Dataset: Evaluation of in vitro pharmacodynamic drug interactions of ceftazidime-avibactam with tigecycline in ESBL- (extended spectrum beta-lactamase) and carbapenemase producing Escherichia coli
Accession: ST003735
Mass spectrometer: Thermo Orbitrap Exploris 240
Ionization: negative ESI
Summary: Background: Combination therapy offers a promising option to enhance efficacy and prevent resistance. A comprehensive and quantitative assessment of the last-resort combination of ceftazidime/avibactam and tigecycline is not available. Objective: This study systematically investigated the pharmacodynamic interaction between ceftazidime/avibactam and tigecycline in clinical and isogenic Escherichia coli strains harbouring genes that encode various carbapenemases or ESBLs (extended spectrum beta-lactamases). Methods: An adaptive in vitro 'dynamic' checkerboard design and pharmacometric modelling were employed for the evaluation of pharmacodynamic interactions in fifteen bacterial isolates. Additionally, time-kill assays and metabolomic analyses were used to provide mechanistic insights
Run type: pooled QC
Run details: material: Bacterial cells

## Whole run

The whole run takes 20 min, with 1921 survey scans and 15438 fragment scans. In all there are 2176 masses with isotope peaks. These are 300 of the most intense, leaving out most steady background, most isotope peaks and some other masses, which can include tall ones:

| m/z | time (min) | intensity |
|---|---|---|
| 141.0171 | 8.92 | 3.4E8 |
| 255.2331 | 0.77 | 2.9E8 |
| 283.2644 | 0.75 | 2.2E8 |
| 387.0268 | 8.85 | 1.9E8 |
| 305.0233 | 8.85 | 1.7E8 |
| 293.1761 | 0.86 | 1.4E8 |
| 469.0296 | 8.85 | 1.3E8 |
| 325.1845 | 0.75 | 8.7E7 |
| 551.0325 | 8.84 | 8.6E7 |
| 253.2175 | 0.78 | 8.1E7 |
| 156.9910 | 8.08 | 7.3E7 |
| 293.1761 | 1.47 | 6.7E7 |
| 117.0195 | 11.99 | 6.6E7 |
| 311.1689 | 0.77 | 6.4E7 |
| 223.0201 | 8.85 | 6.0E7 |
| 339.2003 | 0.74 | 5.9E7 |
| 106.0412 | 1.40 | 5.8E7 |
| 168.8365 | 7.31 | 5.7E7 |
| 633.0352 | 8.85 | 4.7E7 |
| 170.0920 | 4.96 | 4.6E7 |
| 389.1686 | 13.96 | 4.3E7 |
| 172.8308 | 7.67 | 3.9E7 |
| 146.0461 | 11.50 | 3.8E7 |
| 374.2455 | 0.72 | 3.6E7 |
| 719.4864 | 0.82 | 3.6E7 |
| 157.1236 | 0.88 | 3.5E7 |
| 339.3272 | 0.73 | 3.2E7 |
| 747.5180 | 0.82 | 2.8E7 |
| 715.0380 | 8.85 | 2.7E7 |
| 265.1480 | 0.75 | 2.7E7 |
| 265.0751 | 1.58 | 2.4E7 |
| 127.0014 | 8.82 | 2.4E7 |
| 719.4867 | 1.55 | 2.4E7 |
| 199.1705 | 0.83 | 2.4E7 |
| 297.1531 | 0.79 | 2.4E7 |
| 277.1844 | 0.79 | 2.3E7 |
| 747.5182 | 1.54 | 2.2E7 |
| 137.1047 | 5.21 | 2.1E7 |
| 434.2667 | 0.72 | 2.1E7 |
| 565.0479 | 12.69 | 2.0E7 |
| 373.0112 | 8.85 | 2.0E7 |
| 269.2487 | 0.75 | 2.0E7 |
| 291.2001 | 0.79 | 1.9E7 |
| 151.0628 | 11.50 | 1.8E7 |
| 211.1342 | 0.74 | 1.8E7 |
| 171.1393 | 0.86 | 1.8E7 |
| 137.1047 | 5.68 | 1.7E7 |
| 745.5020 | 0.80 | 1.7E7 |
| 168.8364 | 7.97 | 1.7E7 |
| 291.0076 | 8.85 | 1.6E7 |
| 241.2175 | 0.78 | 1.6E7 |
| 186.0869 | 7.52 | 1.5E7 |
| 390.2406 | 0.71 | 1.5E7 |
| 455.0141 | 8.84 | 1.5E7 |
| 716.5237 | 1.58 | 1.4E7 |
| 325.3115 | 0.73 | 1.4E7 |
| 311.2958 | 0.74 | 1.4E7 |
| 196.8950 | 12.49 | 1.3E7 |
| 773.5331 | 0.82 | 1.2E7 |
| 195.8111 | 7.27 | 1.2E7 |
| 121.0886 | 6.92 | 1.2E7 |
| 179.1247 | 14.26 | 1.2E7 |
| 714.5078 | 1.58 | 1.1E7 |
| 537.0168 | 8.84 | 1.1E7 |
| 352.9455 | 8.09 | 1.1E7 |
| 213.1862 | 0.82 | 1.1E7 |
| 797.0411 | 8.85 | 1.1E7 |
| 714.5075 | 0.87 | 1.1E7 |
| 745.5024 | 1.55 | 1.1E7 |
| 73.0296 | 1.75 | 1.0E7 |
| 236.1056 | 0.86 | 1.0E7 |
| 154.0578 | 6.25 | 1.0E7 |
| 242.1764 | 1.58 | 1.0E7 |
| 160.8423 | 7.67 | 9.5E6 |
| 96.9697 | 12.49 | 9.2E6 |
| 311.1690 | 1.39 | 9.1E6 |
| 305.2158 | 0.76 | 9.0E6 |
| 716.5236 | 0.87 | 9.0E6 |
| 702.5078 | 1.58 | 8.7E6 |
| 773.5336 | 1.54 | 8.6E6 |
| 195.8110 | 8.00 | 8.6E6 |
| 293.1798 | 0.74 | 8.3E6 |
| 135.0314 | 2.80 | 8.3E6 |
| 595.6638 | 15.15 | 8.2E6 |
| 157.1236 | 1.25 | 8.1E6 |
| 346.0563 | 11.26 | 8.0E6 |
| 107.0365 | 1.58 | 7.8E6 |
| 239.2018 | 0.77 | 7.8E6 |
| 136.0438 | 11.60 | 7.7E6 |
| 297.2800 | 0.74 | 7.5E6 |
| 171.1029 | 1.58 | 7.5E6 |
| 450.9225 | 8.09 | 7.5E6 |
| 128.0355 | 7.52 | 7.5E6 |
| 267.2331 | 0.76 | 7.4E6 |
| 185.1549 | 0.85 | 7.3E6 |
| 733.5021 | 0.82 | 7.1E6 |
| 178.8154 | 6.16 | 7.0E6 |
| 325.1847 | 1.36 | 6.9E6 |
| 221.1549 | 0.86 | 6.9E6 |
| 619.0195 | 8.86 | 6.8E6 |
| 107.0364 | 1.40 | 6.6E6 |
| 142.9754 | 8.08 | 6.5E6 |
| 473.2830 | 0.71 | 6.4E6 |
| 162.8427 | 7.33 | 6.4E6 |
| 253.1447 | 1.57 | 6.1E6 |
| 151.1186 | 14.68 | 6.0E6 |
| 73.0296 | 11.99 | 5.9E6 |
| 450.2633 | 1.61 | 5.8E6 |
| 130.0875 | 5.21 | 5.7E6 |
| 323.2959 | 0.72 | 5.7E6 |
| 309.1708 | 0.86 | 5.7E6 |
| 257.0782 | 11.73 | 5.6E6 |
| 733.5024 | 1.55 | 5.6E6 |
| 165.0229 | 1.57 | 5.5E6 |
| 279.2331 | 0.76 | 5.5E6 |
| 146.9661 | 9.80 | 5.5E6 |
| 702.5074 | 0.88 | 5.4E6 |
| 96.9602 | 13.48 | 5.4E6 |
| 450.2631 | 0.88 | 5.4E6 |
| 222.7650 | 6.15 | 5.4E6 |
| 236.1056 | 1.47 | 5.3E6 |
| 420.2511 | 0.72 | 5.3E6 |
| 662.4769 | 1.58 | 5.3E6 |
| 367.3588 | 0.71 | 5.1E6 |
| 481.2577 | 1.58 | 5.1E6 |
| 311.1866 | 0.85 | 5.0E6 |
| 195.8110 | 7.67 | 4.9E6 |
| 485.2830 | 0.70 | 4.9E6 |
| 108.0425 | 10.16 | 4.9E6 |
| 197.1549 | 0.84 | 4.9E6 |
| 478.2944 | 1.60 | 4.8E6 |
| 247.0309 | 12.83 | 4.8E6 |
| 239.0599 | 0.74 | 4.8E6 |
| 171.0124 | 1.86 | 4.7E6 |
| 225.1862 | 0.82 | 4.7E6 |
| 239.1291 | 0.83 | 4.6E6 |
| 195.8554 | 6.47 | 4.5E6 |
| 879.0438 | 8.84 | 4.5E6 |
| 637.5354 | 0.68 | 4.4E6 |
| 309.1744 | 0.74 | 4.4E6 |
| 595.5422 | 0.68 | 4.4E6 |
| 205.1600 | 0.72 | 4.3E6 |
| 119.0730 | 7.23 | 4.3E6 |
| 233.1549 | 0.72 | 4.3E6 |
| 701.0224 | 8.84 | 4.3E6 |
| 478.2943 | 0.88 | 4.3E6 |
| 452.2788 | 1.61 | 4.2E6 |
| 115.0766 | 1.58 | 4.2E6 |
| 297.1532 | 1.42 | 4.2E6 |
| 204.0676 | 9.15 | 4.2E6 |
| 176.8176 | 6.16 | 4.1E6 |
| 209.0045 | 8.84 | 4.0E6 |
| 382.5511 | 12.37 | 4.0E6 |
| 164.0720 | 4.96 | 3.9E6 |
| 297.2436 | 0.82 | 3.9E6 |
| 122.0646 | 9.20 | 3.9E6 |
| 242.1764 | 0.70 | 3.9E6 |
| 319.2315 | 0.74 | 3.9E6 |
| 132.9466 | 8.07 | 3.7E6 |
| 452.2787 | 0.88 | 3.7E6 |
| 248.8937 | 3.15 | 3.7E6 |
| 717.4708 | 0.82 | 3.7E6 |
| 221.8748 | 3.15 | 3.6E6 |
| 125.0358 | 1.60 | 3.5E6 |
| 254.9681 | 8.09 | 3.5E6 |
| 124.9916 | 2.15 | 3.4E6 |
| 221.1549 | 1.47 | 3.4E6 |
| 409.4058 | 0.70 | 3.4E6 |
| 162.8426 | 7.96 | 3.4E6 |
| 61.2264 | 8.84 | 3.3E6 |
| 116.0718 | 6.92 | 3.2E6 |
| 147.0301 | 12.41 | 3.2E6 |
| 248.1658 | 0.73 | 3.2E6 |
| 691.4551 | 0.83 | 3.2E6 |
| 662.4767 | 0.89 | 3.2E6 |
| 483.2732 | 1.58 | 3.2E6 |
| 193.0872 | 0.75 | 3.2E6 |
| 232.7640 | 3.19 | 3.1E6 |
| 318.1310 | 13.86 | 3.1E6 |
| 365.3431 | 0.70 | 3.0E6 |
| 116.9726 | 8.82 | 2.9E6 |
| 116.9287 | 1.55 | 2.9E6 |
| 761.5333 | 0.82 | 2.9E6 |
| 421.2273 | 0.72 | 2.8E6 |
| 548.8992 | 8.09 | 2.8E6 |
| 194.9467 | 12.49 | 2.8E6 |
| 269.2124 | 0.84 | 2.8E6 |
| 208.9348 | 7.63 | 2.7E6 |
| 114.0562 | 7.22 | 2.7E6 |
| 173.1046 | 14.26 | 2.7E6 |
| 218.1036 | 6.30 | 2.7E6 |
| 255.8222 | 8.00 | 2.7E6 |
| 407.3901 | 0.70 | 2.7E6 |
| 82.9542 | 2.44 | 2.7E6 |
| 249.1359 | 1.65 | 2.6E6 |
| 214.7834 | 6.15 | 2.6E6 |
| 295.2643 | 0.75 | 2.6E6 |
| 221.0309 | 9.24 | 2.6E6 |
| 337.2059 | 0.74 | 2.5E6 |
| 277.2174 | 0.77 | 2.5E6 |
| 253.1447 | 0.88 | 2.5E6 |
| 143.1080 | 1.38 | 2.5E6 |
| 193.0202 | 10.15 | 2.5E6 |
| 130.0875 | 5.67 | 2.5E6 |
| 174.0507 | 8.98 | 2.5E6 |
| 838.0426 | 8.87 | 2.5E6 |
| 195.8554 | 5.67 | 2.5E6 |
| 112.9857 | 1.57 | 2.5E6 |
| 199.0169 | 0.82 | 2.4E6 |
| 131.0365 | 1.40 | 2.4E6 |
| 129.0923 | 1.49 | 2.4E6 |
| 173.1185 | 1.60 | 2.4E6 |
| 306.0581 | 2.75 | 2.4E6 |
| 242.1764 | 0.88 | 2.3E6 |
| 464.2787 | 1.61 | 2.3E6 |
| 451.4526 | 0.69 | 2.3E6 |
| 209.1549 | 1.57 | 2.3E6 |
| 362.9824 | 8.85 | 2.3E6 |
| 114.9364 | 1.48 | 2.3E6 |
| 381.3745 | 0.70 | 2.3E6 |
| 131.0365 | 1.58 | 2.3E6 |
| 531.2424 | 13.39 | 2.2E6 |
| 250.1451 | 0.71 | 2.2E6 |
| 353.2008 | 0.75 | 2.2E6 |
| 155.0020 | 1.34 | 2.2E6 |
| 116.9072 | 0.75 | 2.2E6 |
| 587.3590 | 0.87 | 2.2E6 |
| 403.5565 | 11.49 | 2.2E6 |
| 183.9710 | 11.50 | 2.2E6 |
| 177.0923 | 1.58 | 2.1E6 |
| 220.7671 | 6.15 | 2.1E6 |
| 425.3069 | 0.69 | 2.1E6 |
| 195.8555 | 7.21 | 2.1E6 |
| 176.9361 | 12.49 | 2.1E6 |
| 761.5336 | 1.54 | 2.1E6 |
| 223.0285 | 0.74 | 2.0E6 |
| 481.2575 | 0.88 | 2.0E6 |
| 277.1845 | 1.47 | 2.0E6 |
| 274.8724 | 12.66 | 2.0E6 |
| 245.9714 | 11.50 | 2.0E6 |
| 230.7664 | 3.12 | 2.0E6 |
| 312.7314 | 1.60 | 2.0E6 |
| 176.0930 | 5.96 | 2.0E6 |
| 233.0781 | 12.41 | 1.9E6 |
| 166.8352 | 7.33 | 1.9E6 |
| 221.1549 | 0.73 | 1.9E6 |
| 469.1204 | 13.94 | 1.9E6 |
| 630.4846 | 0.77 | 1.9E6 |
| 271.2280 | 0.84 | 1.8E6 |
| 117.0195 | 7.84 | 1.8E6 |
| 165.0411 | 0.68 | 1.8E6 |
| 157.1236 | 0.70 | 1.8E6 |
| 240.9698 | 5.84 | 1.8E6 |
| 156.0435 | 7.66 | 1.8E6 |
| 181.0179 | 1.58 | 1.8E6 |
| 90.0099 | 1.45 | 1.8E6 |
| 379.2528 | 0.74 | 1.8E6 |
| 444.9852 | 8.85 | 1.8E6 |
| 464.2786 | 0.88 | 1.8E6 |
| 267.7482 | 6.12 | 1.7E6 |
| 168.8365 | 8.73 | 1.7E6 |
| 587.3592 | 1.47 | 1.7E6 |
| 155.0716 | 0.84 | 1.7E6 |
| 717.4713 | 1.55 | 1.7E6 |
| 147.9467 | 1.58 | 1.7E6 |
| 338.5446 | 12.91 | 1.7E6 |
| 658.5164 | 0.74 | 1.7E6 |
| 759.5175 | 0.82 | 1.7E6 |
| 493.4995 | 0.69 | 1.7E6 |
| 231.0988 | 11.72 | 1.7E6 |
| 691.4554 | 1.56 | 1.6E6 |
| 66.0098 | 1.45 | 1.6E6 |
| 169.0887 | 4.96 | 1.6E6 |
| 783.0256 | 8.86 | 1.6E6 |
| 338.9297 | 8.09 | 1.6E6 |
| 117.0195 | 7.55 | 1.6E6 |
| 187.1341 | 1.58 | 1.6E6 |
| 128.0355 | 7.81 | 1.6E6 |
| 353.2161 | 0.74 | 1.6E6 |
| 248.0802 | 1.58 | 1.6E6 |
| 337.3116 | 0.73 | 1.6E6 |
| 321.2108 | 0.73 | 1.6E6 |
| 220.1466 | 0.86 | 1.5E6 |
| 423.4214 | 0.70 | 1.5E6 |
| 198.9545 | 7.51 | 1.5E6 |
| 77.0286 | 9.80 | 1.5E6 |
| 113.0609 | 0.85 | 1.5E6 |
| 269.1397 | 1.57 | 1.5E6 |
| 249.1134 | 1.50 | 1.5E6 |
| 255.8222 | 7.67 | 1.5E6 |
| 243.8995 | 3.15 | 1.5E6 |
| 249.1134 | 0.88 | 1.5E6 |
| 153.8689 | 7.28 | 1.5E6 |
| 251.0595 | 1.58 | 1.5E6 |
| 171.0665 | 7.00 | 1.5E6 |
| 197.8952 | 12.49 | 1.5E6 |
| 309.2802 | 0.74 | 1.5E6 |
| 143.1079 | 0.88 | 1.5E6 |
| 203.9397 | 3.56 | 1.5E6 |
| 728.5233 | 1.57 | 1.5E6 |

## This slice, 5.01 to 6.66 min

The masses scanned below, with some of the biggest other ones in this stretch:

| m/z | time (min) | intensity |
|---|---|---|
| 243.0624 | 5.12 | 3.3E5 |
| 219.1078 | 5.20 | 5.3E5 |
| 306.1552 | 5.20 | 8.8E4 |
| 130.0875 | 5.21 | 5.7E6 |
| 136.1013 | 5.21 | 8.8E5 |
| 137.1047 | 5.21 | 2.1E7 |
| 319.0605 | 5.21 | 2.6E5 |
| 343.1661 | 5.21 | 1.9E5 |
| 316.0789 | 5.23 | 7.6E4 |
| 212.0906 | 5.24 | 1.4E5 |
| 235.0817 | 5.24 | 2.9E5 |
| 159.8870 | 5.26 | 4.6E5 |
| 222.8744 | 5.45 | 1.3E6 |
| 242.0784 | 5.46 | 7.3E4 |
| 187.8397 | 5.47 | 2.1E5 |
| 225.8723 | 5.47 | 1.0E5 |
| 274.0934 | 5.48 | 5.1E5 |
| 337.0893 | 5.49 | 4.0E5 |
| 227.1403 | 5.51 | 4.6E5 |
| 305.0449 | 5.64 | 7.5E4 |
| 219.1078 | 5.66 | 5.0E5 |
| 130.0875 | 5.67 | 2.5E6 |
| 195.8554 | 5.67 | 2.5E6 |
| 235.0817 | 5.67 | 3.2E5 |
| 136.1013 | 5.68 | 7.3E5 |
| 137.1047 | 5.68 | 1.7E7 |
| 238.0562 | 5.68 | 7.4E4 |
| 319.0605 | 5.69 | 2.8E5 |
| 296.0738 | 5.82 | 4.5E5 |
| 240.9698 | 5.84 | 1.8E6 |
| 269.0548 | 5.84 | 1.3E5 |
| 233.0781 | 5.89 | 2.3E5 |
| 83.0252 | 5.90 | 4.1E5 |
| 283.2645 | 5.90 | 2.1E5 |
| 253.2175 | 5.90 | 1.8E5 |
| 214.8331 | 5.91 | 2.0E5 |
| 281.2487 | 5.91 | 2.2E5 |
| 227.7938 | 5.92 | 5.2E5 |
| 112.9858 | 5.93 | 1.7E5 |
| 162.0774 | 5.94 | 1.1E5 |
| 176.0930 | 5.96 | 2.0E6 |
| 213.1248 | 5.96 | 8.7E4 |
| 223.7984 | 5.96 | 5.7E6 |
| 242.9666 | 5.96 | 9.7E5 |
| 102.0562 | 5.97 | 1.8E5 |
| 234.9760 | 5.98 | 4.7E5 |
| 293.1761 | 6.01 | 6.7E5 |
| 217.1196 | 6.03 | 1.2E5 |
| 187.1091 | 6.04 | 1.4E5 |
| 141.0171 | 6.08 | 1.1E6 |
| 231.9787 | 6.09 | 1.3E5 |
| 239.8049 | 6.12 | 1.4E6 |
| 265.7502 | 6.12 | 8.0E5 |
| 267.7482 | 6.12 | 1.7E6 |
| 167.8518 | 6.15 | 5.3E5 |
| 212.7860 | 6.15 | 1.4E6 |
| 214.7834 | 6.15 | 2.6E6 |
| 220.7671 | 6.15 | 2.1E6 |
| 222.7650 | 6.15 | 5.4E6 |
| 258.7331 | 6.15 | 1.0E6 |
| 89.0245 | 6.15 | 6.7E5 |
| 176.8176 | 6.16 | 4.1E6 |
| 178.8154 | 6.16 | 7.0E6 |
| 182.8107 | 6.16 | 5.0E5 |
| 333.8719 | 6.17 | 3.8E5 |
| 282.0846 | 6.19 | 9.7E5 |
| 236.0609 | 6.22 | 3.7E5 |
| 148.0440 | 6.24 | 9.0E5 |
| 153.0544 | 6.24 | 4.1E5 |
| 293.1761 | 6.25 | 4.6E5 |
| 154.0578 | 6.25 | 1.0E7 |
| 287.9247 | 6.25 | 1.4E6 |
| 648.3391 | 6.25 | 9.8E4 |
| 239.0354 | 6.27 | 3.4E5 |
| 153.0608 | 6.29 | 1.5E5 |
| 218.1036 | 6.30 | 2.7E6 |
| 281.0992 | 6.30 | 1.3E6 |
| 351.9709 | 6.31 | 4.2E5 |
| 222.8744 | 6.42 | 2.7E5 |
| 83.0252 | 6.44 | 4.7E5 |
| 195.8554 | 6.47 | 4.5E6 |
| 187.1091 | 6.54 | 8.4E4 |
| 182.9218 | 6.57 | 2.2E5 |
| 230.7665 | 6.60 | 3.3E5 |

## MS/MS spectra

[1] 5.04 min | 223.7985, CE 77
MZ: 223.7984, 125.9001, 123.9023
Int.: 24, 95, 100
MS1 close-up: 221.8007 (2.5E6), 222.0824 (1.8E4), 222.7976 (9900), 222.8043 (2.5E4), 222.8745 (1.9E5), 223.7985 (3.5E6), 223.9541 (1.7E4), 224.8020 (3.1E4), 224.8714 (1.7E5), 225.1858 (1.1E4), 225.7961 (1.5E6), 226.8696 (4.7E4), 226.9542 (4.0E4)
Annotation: Likely inorganic or metal-containing ion. A better scan would help confirm this. Estimated probability 0.78.

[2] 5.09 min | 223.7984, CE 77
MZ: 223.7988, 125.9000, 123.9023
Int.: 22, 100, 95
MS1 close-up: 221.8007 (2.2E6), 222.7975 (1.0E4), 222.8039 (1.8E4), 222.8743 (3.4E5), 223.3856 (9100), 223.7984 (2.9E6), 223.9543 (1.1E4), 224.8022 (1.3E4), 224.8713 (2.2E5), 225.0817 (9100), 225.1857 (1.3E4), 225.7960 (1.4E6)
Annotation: Likely inorganic or metal-containing ion. A better scan would help confirm this. Estimated probability 0.78.

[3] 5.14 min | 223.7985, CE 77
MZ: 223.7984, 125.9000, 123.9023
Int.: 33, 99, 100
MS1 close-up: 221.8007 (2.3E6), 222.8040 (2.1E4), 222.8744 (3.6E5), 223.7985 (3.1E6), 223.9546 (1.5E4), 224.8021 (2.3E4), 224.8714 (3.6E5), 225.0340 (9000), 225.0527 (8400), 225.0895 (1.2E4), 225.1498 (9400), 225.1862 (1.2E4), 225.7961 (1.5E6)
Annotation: Likely inorganic or metal-containing ion. A better scan would help confirm this. Estimated probability 0.78.

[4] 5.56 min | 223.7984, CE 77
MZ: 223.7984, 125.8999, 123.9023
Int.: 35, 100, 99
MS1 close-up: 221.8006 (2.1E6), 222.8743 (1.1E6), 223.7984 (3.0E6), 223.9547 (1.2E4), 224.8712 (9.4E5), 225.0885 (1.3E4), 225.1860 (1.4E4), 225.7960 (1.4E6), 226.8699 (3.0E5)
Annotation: Likely inorganic or metal-containing ion. A better scan would help confirm this. Estimated probability 0.78.

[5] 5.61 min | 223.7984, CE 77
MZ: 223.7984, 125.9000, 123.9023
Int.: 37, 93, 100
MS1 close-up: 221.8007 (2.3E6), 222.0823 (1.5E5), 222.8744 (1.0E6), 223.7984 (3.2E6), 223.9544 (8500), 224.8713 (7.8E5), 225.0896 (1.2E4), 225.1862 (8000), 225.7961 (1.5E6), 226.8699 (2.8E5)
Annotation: Likely inorganic or metal-containing ion. A better scan would help confirm this. Estimated probability 0.78.

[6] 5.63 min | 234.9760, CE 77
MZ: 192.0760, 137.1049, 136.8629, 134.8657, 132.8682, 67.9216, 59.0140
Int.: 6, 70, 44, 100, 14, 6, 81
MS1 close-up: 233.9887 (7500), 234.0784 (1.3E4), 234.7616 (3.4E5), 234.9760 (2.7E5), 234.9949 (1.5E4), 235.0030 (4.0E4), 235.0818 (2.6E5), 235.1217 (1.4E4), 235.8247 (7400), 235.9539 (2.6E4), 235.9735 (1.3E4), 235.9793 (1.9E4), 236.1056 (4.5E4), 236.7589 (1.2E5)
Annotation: Likely inorganic or metal-containing ion. A better scan would help confirm this. Estimated probability 0.78. The spectrum may be mixed.

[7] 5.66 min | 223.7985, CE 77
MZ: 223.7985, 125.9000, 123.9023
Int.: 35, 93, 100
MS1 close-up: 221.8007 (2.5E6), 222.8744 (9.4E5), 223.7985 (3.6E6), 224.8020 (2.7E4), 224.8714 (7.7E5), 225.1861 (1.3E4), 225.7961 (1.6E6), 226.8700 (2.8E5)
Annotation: Likely inorganic or metal-containing ion. Estimated probability 0.80.

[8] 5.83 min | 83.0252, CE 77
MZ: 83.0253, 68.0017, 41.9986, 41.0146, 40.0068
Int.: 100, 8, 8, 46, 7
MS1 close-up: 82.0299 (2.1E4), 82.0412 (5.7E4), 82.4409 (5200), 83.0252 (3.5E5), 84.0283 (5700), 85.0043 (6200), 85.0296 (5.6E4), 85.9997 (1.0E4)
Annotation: Likely formula C3H4N2O ([M-H]-, ion C3H3N2O-). Estimated probability 0.98.
Peaks: m/z 41.9986 CNO-; m/z 68.0017 C2N2O-•; m/z 83.0253 C3H3N2O- (precursor)
Possible structures for C3H4N2O [M-H]- (probability): N-cyanoacetamide, CC(=O)NC#N (0.43); other (0.57)

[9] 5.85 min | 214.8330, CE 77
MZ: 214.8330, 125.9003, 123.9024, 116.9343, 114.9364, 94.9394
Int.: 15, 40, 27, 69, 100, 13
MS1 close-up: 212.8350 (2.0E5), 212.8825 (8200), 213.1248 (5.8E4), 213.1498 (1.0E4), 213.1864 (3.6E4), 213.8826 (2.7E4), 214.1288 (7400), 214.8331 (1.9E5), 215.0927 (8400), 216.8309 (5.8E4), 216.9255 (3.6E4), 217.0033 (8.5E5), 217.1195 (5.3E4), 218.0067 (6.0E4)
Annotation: Likely inorganic or metal-containing ion. Estimated probability 0.80.

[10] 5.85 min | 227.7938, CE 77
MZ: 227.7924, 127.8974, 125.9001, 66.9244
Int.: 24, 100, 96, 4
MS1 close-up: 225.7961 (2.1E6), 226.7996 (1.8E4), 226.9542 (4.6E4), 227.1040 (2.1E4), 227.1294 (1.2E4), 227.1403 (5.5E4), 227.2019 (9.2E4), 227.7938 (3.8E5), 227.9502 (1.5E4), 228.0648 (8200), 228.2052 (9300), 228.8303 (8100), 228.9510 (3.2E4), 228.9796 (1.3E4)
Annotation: Likely inorganic or metal-containing ion. A better scan would help confirm this. Estimated probability 0.78.

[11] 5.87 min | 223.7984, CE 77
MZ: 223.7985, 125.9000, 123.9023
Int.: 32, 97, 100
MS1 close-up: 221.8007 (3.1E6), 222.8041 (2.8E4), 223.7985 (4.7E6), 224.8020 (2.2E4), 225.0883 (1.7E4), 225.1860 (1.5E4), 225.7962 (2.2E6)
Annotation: Likely inorganic or metal-containing ion. A better scan would help confirm this. Estimated probability 0.78.

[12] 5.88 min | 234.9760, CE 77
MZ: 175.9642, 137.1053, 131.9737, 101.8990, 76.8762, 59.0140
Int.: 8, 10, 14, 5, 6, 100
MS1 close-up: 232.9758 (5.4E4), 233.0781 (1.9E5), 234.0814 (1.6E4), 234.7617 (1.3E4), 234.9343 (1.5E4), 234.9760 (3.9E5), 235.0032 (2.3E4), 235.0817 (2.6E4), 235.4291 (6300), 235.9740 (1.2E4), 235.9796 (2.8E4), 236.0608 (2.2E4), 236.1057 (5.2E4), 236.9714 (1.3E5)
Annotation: Likely inorganic or metal-containing ion. A better scan would help confirm this. Estimated probability 0.78.

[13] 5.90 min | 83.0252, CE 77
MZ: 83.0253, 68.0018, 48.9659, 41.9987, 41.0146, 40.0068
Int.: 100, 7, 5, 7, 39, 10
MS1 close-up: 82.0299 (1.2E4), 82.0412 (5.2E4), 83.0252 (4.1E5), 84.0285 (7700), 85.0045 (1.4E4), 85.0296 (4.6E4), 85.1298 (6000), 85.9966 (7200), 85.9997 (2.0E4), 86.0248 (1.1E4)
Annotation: The ion is C3H3N2O-. Estimated probability 1.00.
Peaks: m/z 41.9987 CNO-; m/z 68.0018 C2N2O-•; m/z 83.0253 C3H3N2O- (precursor)

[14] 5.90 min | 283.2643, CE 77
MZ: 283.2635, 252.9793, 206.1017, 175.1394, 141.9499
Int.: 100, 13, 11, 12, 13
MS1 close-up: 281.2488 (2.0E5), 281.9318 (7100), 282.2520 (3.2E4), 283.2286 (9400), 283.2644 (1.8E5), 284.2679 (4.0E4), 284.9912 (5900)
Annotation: Ion formula probably C18H35O2-.

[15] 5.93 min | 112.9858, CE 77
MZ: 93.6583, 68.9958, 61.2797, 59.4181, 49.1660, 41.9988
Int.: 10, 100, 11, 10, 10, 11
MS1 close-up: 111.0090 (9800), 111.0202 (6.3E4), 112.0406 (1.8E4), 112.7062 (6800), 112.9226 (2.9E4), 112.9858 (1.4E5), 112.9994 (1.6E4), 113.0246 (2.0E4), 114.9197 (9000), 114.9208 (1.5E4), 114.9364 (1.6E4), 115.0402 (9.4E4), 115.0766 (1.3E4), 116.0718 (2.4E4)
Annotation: Tentatively Trifluoroacetic acid, O=C(O)C(F)(F)F or a related isomer (C2HF3O2, [M-H]-). Estimated probability 0.52. Class: Carboxylic acids and derivatives.
Peaks: m/z 68.9958 CF3-
Possible structures for C2HF3O2 [M-H]- (probability): Trifluoroacetic acid, O=C(O)C(F)(F)F (0.49); other (0.51)

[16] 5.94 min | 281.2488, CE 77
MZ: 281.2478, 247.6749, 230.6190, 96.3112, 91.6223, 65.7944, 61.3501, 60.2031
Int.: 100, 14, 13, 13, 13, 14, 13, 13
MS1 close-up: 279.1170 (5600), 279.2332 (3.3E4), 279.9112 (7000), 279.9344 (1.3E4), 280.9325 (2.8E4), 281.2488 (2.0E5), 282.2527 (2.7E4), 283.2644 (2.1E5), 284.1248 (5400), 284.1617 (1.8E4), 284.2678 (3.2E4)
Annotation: The ion is C18H33O2-. A better scan would help confirm this.

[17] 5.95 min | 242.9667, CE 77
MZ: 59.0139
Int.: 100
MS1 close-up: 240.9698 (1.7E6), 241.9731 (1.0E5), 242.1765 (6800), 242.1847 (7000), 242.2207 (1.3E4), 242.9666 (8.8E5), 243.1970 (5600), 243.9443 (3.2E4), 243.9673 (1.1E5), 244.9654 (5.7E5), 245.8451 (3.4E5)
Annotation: Likely formula C9H9BrO3 ([M-H]-, ion C9H8BrO3-). A better scan would help confirm this. Estimated probability 0.82.
Peaks: m/z 59.0139 C2H3O2-
Possible structures for C9H9BrO3 [M-H]- (probability): (3-bromo-4-hydroxyphenyl)methyl acetate, CC(=O)OCc1ccc(O)c(Br)c1 (0.15); (3-bromo-2-hydroxyphenyl)methyl acetate, CC(=O)OCc1cccc(Br)c1O (0.03); other (0.82)

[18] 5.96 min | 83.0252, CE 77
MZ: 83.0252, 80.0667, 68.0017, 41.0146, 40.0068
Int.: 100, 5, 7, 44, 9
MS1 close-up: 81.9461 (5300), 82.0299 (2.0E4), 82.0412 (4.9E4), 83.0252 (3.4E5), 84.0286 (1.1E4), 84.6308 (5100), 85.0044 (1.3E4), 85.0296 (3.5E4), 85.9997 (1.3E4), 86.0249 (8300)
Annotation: Likely formula C3H4N2O ([M-H]-, ion C3H3N2O-). Estimated probability 0.99.
Peaks: m/z 68.0017 C2N2O-•; m/z 83.0252 C3H3N2O- (precursor)
Possible structures for C3H4N2O [M-H]- (probability): N-cyanoacetamide, CC(=O)NC#N (0.43); other (0.57)

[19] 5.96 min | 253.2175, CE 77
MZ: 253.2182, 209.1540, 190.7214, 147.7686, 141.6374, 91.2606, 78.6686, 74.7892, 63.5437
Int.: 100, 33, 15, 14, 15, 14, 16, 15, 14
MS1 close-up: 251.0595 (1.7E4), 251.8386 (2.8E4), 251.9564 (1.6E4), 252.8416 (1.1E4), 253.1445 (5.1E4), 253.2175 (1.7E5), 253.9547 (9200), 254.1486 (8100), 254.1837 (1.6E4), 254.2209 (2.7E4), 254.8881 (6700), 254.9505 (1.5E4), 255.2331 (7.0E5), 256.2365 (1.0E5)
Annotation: The ion is C16H29O2-. A better scan would help confirm this.

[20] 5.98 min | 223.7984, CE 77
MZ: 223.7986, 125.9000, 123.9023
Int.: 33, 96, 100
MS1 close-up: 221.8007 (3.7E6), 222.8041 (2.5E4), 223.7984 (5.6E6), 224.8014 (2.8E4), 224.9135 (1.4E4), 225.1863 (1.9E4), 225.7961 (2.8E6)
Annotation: Likely inorganic or metal-containing ion. A better scan would help confirm this. Estimated probability 0.78.

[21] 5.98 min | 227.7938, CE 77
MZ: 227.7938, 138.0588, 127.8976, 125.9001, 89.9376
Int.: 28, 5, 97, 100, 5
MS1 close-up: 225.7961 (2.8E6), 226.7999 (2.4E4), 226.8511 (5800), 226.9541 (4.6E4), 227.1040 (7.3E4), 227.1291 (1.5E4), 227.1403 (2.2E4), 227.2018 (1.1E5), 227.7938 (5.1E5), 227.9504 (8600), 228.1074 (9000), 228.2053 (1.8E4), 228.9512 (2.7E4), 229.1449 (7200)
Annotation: Likely inorganic or metal-containing ion. Estimated probability 0.65.

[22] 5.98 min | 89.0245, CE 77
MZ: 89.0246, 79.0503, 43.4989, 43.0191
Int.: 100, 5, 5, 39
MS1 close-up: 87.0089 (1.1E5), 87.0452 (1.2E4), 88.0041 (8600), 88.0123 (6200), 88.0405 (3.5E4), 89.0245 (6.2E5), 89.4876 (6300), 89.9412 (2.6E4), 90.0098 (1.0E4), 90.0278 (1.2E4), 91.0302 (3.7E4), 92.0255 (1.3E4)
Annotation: The ion is C3H5O3-. A better scan would help confirm this. Estimated probability 0.98.
Peaks: m/z 43.0191 C2H3O-; m/z 89.0246 C3H5O3- (precursor)

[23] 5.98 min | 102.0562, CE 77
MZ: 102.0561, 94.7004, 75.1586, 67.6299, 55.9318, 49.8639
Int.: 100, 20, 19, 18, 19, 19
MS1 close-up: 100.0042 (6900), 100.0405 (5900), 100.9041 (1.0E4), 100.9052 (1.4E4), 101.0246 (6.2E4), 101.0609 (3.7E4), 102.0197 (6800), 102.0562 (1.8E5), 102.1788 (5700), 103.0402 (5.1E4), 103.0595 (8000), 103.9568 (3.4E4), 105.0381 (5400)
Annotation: The ion is C4H8NO2-. A better scan would help confirm this.

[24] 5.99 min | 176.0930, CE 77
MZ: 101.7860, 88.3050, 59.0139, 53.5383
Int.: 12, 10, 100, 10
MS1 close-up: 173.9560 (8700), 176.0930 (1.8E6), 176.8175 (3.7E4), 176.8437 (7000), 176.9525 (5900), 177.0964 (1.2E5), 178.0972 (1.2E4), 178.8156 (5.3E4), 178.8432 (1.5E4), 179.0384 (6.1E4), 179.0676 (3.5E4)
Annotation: The ion is C7H14NO4-. A better scan would help confirm this. Estimated probability 0.97.
Peaks: m/z 59.0139 C2H3O2-

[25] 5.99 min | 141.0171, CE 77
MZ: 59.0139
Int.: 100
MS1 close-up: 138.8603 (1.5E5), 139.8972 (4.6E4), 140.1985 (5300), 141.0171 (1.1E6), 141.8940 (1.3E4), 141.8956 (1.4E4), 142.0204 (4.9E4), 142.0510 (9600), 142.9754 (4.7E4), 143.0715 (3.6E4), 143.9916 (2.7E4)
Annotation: Ion formula probably C4H6NaO4-. This ion alone may not settle the call. Estimated probability 0.89.
Peaks: m/z 59.0139 C2H3O2-

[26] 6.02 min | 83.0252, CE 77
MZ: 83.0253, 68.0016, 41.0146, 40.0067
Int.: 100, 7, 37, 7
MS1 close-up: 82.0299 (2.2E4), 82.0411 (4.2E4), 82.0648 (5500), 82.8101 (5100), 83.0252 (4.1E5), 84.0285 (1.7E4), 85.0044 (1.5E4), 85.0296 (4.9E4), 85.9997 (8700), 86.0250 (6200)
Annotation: Likely formula C3H4N2O ([M-H]-, ion C3H3N2O-). Estimated probability 0.99.
Peaks: m/z 68.0016 C2N2O-•; m/z 83.0253 C3H3N2O- (precursor)
Possible structures for C3H4N2O [M-H]- (probability): N-cyanoacetamide, CC(=O)NC#N (0.43); other (0.57)

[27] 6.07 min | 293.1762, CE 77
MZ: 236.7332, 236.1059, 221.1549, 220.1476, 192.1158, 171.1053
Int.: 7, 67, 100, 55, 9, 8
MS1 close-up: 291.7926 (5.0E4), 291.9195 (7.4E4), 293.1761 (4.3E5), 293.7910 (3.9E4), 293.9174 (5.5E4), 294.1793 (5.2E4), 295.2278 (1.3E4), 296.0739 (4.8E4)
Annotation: Precursor ion composition C17H25O4-; no structure assigned.
Peaks: m/z 220.1476 C14H20O2-•; m/z 221.1549 C14H21O2-; m/z 236.1059 C13H16O4-•

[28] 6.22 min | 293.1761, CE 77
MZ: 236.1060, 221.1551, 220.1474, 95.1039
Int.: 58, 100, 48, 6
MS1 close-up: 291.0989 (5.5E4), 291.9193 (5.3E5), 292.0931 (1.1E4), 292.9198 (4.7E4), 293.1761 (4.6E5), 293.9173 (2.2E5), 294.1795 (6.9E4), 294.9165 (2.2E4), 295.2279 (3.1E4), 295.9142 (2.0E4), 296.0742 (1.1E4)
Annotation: Likely formula C17H26O4 ([M-H]-, ion C17H25O4-). Estimated probability 0.97.
Peaks: m/z 220.1474 C14H20O2-•; m/z 221.1551 C14H21O2-; m/z 236.1060 C13H16O4-•
Possible structures for C17H26O4 [M-H]- (probability): CC(C)(C)C1=CC(O)(CCC(=O)O)C=C(C(C)(C)C)C1=O (0.36); CCOC(=O)C1=CC(O)(C(C)(C)C)C(=O)C(C(C)(C)C)=C1 (0.04); (3,5-ditert-butyl-4-hydroxyphenyl) 3-hydroxypropanoate, CC(C)(C)c1cc(OC(=O)CCO)cc(C(C)(C)C)c1O (0.04); other (0.56)

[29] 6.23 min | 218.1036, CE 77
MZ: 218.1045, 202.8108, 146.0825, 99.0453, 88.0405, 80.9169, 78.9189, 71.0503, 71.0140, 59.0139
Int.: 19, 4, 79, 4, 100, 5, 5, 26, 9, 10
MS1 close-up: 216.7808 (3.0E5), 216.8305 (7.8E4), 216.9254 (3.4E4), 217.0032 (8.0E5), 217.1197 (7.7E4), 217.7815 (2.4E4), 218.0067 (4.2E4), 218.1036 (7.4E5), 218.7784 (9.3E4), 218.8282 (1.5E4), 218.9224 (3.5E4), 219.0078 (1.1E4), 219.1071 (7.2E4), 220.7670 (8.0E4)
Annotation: Level 2: pantothenic acid | C9H17NO5 | [M-H]- | CC(C)(CO)C(O)C(=O)NCCC(=O)O. Class: Organic oxygen compounds > Organooxygen compounds.
Peaks: m/z 59.0139 C2H3O2- acetate or sugar cross-ring ion; m/z 71.0140 C3H3O2-; m/z 71.0503 C4H7O- from *C(C)(C)CO; m/z 88.0405 C3H6NO2-; m/z 99.0453 C5H7O2-; m/z 146.0825 C6H12NO3- from *NC(=O)C(O)C(C)(C)CO; m/z 218.1045 C9H16NO5- (precursor)

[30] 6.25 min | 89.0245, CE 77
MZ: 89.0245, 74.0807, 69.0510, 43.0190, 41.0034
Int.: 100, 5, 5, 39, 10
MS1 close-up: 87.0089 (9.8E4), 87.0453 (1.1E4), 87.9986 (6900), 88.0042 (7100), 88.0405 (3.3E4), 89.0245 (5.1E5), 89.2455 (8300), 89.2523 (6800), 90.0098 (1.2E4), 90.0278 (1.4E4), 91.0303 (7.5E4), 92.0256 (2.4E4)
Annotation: The ion is C3H5O3-. Estimated probability 1.00.
Peaks: m/z 41.0034 C2HO-; m/z 43.0190 C2H3O-; m/z 89.0245 C3H5O3- (precursor)

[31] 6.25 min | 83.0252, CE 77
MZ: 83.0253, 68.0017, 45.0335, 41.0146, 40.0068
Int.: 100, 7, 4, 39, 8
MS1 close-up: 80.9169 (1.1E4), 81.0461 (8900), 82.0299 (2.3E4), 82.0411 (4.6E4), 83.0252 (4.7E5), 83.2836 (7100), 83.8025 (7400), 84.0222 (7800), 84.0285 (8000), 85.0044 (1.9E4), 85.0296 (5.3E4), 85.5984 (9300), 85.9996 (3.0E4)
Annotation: Likely formula C3H4N2O ([M-H]-, ion C3H3N2O-). Estimated probability 0.99.
Peaks: m/z 68.0017 C2N2O-•; m/z 83.0253 C3H3N2O- (precursor)
Possible structures for C3H4N2O [M-H]- (probability): N-cyanoacetamide, CC(=O)NC#N (0.43); other (0.57)

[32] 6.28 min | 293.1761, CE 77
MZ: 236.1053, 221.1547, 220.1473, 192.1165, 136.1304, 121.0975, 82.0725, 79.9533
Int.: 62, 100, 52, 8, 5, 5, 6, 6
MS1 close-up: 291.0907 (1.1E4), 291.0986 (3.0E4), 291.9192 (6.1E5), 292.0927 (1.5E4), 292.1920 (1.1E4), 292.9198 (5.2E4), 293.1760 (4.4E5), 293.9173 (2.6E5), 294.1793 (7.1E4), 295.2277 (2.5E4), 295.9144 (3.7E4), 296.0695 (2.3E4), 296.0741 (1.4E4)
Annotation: Precursor ion composition C17H25O4-; no structure assigned.
Peaks: m/z 220.1473 C14H20O2-•; m/z 221.1547 C14H21O2-; m/z 236.1053 C13H16O4-•

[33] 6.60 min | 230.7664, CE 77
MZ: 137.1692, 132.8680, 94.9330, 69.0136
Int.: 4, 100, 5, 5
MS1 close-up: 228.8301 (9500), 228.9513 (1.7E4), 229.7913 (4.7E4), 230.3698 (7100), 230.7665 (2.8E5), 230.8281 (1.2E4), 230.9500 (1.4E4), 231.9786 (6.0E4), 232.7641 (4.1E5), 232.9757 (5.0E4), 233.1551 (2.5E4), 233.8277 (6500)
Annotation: Likely inorganic or metal-containing ion. Estimated probability 0.65.

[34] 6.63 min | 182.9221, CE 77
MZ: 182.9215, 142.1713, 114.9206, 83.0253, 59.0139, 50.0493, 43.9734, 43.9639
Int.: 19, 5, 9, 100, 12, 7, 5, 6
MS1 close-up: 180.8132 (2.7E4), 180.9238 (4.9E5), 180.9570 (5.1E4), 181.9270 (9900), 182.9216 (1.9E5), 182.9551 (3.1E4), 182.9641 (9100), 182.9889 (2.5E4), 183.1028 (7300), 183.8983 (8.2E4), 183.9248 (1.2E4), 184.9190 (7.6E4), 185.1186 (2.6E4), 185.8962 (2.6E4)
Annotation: Unassigned.

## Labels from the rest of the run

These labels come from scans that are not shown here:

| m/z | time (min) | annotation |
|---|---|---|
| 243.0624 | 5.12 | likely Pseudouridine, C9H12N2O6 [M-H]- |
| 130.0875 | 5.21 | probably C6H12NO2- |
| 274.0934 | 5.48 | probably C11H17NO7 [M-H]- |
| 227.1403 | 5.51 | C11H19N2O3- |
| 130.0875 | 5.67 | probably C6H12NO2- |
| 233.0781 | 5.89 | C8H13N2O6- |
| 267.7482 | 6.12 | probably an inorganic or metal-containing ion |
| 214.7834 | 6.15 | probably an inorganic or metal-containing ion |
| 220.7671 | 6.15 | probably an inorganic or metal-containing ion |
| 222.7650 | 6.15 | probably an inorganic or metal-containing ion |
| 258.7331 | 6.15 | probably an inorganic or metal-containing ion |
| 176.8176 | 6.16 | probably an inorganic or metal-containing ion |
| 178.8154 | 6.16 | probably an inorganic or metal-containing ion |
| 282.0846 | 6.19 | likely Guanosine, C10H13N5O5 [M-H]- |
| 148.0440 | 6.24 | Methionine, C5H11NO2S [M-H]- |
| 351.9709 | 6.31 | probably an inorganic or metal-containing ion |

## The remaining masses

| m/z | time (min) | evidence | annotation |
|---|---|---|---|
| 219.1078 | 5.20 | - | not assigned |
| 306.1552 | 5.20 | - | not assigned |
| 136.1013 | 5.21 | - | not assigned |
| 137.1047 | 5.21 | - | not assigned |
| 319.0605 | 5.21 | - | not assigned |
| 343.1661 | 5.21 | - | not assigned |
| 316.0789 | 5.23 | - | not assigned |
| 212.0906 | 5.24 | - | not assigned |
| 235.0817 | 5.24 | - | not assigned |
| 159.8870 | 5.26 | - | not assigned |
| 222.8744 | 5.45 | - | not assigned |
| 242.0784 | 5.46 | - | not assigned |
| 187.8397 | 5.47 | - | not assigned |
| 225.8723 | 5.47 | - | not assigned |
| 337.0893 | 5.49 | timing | probably [M+NO3]- of the molecule that gives 274.0934 (C11H17NO7) |
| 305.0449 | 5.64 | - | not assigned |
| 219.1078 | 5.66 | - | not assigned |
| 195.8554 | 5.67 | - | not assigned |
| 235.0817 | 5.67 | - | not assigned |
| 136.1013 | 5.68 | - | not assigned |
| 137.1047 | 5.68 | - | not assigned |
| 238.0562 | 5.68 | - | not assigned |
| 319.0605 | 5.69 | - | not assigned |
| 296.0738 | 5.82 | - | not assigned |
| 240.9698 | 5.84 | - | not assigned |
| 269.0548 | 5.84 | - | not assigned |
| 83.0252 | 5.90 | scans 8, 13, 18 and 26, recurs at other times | probably C3H4N2O [M-H]- (perhaps background, or a peak's tail) |
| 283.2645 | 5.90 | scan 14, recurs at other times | tentatively C18H35O2- (perhaps background, or a peak's tail) |
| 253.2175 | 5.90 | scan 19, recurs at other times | probably C16H29O2- (perhaps background, or a peak's tail) |
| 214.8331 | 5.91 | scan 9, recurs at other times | probably an inorganic or metal-containing ion (perhaps background, or a peak's tail) |
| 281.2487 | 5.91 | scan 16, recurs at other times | probably C18H33O2- (perhaps background, or a peak's tail) |
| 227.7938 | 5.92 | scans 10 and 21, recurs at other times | probably an inorganic or metal-containing ion (perhaps background, or a peak's tail) |
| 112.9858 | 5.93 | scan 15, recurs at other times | tentatively Trifluoroacetic acid or an isomer, C2HF3O2 [M-H]-, usually a lab contaminant (perhaps background, or a peak's tail) |
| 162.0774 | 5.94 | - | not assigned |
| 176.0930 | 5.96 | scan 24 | probably C7H14NO4- |
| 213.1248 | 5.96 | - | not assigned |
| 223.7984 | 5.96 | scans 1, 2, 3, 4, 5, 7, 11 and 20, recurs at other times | probably an inorganic or metal-containing ion (perhaps background, or a peak's tail) |
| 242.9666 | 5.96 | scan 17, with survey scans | probably an isotope peak of 240.9698, and not the ion that its scan alone suggests |
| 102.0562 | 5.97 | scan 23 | probably C4H8NO2- |
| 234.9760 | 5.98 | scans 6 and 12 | probably an inorganic or metal-containing ion |
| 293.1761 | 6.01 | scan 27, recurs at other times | C17H25O4- (perhaps background, or a peak's tail) |
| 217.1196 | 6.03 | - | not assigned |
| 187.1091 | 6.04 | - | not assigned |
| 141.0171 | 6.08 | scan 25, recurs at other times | tentatively C4H6NaO4- (perhaps background, or a peak's tail) |
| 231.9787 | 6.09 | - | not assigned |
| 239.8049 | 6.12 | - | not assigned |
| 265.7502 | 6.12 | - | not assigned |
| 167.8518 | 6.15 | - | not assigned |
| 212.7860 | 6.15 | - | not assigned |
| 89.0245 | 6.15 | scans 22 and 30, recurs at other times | probably C3H5O3- (perhaps background, or a peak's tail) |
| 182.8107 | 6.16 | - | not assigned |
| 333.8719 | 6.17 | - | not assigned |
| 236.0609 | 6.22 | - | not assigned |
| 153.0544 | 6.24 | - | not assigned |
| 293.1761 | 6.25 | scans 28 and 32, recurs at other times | probably C17H26O4 [M-H]- (perhaps background, or a peak's tail) |
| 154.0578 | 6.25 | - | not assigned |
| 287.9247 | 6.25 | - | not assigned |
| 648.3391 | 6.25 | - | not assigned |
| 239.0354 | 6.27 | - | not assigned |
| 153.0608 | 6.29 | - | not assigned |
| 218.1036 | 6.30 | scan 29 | putatively pantothenic acid, C9H17NO5 [M-H]- |
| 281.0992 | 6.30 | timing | probably [M+NO3]- of the molecule that gives 218.1036 (putatively pantothenic acid) |
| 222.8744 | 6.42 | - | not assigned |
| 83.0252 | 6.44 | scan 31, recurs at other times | probably C3H4N2O [M-H]- (perhaps background, or a peak's tail) |
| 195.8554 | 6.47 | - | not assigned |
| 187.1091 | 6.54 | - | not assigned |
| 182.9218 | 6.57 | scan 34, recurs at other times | not assigned (perhaps background, or a peak's tail) |
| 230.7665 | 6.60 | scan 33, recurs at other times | probably an inorganic or metal-containing ion (perhaps background, or a peak's tail) |

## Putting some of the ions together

- At 5.48 min, 2 masses probably come from one molecule, C11H17NO7: 274.0934 [M-H]- and 337.0893 [M+NO3]-.
- At 6.30 min, 2 masses probably come from one molecule, putatively pantothenic acid (C9H17NO5): 218.1036 [M-H]- and 281.0992 [M+NO3]-.